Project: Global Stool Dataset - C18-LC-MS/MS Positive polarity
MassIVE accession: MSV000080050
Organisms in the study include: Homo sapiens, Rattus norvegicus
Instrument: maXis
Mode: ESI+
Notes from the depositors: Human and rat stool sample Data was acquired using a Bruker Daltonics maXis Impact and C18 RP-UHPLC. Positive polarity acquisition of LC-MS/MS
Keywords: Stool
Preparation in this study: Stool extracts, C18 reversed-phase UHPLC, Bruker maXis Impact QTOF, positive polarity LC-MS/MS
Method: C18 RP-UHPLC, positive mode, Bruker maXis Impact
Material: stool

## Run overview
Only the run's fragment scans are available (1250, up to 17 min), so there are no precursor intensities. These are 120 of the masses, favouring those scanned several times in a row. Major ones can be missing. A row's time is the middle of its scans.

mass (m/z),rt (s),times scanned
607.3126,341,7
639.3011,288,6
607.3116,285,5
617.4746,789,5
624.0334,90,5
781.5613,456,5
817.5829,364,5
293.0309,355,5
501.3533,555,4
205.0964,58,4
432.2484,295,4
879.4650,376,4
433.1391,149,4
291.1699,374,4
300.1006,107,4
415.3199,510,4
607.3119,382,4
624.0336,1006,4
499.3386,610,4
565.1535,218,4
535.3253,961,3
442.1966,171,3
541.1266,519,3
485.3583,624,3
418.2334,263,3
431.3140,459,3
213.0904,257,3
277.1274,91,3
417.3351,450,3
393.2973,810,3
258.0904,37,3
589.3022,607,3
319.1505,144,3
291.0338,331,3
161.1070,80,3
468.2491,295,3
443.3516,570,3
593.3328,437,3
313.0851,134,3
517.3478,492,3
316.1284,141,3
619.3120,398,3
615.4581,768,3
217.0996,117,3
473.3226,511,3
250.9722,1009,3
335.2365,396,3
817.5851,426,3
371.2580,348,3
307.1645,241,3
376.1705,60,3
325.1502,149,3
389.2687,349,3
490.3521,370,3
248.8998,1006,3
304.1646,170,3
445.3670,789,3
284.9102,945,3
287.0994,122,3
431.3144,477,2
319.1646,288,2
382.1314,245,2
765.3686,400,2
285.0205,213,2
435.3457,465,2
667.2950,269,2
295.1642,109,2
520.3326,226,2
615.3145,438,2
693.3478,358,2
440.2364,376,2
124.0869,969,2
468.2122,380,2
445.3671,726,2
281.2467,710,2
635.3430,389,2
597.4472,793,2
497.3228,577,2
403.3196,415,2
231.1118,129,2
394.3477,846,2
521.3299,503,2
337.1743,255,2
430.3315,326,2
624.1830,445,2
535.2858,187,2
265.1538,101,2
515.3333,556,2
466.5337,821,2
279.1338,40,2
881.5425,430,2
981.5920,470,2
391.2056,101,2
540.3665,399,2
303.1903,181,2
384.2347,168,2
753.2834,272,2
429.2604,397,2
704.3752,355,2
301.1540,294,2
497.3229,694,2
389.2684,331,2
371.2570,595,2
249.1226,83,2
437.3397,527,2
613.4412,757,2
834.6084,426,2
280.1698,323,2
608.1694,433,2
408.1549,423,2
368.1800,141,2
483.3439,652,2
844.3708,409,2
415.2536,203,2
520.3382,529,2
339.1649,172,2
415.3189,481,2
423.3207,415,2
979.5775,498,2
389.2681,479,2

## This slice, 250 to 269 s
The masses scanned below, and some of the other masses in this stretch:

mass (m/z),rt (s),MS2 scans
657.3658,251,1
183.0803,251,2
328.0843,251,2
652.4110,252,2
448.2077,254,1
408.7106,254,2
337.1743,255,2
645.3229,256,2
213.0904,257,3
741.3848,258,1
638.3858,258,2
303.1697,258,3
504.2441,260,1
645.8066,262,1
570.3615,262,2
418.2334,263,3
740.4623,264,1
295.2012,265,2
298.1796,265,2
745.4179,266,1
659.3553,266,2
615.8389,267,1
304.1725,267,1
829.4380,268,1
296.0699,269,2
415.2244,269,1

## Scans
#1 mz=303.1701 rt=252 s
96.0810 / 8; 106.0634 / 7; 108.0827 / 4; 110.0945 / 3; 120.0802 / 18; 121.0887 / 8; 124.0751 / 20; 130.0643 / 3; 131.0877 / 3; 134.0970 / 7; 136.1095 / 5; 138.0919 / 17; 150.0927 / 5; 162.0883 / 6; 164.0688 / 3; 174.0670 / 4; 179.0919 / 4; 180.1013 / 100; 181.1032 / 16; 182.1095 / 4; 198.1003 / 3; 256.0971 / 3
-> Tentative composition C17H23N2O3+. A better scan would help confirm this. (p = 0.81)

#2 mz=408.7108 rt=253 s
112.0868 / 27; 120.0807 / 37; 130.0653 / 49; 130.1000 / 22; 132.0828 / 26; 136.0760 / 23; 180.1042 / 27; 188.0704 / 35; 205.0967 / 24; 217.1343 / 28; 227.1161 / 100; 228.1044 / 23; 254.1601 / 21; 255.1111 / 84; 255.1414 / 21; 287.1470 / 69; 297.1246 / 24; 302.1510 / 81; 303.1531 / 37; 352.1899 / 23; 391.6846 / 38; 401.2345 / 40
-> Mass differences fit NH3 to 391.6846. By mass alone: 136.0760 C8H10NO+, 130.0653 C9H8N+, 120.0807 C8H10N+. Commonly read as 136.0760 (tyrosine immonium), 130.0653 (indole methylene), 120.0807 (phenylalanine immonium), though other structures fit. Formula: undetermined. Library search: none.

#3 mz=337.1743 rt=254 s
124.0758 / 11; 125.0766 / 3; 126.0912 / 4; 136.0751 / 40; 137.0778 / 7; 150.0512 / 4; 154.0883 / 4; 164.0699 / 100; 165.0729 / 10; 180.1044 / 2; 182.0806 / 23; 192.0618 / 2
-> Tentative composition C17H25N2O5+. (p = 0.54)

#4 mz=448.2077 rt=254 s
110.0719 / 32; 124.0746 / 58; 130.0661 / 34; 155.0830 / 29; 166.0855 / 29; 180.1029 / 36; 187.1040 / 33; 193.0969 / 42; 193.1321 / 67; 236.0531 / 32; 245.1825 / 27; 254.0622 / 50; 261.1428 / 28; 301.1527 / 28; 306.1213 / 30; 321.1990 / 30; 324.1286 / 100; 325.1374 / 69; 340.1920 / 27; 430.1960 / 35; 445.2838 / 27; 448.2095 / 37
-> Mass differences fit H2O to 430.1960. Formula: undetermined. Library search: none.

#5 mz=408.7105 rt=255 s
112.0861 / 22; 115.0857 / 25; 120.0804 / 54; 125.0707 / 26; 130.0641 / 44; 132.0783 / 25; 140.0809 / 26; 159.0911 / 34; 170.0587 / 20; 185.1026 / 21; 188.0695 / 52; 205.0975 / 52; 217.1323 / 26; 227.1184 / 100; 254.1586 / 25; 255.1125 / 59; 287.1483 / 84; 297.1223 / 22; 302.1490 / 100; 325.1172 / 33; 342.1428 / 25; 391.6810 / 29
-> By mass alone: 159.0911 C10H11N2+, 140.0809 C6H10N3O+, 130.0641 C9H8N+, 120.0804 C8H10N+, 115.0857 C5H11N2O+. Commonly read as 159.0911 (tryptophan immonium), 130.0641 (indole methylene), 120.0804 (phenylalanine immonium), though other structures fit. Formula: undetermined. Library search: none.

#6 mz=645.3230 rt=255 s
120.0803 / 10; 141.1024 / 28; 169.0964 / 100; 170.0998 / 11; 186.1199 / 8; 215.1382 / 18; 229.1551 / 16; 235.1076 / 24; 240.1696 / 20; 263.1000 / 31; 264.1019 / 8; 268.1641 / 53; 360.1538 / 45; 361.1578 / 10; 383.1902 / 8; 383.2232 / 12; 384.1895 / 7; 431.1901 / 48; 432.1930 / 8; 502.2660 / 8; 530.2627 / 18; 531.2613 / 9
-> By mass alone: 141.1024 C7H13N2O+, 120.0803 C8H10N+. Formula: undetermined. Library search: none.

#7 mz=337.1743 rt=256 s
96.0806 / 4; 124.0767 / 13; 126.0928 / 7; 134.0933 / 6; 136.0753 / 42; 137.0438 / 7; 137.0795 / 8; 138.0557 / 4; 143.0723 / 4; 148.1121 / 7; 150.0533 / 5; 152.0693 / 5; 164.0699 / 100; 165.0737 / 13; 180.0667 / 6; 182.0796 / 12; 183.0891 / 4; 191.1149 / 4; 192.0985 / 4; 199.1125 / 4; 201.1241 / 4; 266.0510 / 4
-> Fragment formulas: 182.0796 C9H12NO3+, 164.0699 C9H10NO2+, 136.0753 C8H10NO+. Tentative composition C17H25N2O5+. (p = 0.54)

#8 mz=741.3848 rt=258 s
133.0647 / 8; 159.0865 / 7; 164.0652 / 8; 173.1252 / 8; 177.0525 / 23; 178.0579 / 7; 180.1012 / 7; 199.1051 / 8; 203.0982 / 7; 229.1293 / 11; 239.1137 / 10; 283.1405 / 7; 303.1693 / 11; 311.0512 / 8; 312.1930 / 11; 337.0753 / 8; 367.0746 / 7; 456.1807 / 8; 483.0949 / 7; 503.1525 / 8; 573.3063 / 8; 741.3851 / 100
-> Tentative composition C32H62NaO17+. This ion alone may not settle the call.

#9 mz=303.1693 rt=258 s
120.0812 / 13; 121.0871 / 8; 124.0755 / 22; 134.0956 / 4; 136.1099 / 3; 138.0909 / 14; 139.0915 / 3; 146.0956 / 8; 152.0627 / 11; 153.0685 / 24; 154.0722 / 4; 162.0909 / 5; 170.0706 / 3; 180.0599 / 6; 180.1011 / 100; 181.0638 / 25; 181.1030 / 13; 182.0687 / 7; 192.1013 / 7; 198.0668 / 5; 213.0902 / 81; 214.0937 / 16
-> Likely formula C17H22N2O3 ([M+H]+, ion C17H23N2O3+). A better scan would help confirm this. (p = 0.78)

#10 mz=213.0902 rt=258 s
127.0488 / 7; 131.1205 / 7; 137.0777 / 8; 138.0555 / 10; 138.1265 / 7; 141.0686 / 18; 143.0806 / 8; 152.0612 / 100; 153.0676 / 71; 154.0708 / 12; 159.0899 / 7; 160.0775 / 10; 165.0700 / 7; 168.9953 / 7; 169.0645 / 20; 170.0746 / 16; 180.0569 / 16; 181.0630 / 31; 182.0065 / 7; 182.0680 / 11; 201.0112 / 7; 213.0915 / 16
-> Mass differences fit CH4O to 181.0630, C2H4O2 to 153.0676. Formula: undetermined. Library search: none.

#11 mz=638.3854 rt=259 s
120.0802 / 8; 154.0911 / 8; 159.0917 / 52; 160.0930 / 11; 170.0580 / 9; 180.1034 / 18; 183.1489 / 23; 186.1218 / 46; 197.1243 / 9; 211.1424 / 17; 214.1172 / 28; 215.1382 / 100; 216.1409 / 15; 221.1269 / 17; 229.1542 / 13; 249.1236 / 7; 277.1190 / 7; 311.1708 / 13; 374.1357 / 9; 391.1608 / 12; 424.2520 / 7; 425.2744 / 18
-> Likely formula C30H51N7O8 ([M+H]+, ion C30H52N7O8+). A better scan would help confirm this. (p = 0.86)

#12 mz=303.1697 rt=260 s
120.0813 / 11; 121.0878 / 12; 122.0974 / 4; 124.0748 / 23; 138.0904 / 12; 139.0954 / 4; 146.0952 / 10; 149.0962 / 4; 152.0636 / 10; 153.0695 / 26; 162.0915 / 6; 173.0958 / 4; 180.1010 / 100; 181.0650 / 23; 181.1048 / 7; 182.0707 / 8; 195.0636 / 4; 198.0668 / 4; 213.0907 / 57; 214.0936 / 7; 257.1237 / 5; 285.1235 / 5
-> Tentative composition C17H23N2O3+. A better scan would help confirm this. (p = 0.84)

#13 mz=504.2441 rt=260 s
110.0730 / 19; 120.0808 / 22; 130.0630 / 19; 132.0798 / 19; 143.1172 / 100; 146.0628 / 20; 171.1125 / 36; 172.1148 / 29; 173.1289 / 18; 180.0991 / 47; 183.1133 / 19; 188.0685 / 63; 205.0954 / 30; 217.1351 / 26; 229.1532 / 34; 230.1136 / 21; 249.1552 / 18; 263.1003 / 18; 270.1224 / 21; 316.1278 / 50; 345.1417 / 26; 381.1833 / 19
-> Fragment formulas: 316.1278 C16H18N3O4+, 229.1532 C11H21N2O3+, 171.1125 C8H15N2O2+, 143.1172 C7H15N2O+. Tentative composition C24H34N5O7+. (p = 0.53)

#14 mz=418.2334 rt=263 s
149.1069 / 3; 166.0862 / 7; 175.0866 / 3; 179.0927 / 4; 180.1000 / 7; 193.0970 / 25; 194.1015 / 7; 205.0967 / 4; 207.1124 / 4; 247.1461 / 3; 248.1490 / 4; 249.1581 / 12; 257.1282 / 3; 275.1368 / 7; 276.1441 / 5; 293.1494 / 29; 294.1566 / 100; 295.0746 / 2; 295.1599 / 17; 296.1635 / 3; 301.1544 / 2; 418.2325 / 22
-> Tentative formulas, best first: C22H32N3O5+, score 0.53. The first would be C22H31N3O5 as [M+H]+. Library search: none.

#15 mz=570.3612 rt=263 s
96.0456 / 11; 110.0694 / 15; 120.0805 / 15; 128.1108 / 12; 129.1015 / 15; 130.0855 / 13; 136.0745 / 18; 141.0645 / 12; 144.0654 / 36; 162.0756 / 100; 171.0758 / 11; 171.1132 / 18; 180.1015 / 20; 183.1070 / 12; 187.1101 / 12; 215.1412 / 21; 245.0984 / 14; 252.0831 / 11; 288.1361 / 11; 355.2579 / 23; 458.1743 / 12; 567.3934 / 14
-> By mass alone: 144.0654 C6H10NO3+, 120.0805 C8H10N+. Formula: undetermined. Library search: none.

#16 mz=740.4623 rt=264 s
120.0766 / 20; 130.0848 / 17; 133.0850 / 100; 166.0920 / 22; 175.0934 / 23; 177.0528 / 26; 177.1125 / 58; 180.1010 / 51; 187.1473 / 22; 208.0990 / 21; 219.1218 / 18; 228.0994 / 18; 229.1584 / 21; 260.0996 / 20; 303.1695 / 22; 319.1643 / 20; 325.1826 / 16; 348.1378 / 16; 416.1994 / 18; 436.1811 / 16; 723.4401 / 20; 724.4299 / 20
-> Fragments: 180.1010 C10H14NO2+, 177.1125 C8H17O4+, 177.0528 C10H9O3+, 133.0850 C6H13O3+. Tentative composition C32H70NO17+. (p = 0.74)

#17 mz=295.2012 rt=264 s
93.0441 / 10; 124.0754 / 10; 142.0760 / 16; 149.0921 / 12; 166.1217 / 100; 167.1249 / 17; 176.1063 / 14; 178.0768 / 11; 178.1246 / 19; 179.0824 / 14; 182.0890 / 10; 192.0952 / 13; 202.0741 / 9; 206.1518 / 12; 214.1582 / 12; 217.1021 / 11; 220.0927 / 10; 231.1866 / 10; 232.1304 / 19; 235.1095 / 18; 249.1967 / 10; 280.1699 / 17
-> Assigned ions: 249.1967 C15H25N2O+, 214.1582 C15H20N+, 206.1518 C13H20NO+, 176.1063 C11H14NO+, 166.1217 C10H16NO+, 149.0921 C5H13N2O3+. Likely formula C16H26N2O3 ([M+H]+, ion C16H27N2O3+).

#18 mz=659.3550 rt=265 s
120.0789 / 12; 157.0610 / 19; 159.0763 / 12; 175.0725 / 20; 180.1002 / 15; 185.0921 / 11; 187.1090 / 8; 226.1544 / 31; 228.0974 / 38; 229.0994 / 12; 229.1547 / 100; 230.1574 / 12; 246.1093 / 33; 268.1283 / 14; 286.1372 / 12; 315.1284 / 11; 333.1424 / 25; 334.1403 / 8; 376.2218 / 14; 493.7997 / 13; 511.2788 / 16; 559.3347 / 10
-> Formula: undetermined. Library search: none.

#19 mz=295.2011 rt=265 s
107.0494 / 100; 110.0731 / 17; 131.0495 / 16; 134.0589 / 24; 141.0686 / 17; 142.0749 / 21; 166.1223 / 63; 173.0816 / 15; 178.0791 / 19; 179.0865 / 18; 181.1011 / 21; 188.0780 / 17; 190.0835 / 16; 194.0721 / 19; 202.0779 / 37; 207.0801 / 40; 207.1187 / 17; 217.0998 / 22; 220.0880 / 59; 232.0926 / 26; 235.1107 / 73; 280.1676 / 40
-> Likely formula C16H26N2O3 ([M+H]+, ion C16H27N2O3+). Much of the strong signal is not assigned to this ion.

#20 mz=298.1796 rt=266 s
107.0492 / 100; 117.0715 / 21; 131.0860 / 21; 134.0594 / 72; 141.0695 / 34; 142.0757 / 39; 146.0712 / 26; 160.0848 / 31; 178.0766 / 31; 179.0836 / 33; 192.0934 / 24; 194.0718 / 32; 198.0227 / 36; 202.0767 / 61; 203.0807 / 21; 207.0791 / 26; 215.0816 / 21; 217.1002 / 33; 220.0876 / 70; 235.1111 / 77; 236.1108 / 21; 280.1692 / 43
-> Assigned product ions: 280.1692 C19H22NO+, 235.1111 C17H15O+, 134.0594 C8H8NO+, 107.0492 C7H7O+. Likely formula C19H23NO2 ([M+H]+, ion C19H24NO2+). (p = 0.95).
Chance of each structure for C19H23NO2 [M+H]+: 11-[3-(dimethylamino)propyl]-6H-benzo[c][1]benzoxepin-11-ol, CN(C)CCCC1(O)c2ccccc2COc2ccccc21 (49%); not listed (51%)

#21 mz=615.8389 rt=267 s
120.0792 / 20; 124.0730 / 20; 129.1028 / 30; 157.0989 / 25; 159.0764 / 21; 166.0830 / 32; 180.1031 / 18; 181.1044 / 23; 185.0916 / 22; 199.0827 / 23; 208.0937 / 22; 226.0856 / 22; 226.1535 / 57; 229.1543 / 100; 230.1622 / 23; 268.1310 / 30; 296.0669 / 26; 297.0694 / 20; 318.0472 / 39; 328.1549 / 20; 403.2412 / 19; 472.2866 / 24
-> By mass alone: 129.1028 C6H13N2O+. Formula: undetermined. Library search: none.

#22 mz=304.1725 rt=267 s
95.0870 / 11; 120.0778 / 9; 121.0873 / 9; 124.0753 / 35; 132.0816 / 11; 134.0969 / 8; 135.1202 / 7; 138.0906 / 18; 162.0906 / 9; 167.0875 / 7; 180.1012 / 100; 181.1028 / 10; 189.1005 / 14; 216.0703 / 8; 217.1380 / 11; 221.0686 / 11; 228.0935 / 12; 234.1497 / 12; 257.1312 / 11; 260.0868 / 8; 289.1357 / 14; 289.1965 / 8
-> By mass alone: 134.0969 C9H12N+. Formula: undetermined. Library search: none.

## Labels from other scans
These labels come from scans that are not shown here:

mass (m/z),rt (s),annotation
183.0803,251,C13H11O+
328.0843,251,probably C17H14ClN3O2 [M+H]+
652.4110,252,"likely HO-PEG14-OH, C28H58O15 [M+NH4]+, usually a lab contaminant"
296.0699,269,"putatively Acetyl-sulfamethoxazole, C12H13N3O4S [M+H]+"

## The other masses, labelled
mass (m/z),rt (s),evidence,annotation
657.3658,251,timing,"probably [M+Na]+ of the molecule that gives 652.4110 (likely HO-PEG14-OH), usually a lab contaminant"
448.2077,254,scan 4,unlabelled
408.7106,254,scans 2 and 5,unlabelled
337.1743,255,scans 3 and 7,tentatively C17H25N2O5+
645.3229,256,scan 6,unlabelled
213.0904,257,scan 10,unlabelled
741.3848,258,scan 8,tentatively C32H62NaO17+
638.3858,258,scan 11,probably C30H51N7O8 [M+H]+
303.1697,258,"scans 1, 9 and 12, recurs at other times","probably C17H22N2O3 [M+H]+ (perhaps background, or a peak's tail)"
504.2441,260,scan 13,tentatively C24H34N5O7+
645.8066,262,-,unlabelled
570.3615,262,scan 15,unlabelled
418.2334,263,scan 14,unlabelled
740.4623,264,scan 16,tentatively C32H70NO17+
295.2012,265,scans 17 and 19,probably C16H26N2O3 [M+H]+
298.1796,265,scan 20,probably C19H23NO2 [M+H]+
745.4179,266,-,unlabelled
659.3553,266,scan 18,unlabelled
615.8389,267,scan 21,unlabelled
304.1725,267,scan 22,unlabelled
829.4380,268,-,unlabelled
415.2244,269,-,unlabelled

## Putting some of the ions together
- At 252 s, 2 masses probably come from one molecule, likely HO-PEG14-OH (C28H58O15), usually a lab contaminant: 652.4110 [M+NH4]+ and 657.3658 [M+Na]+.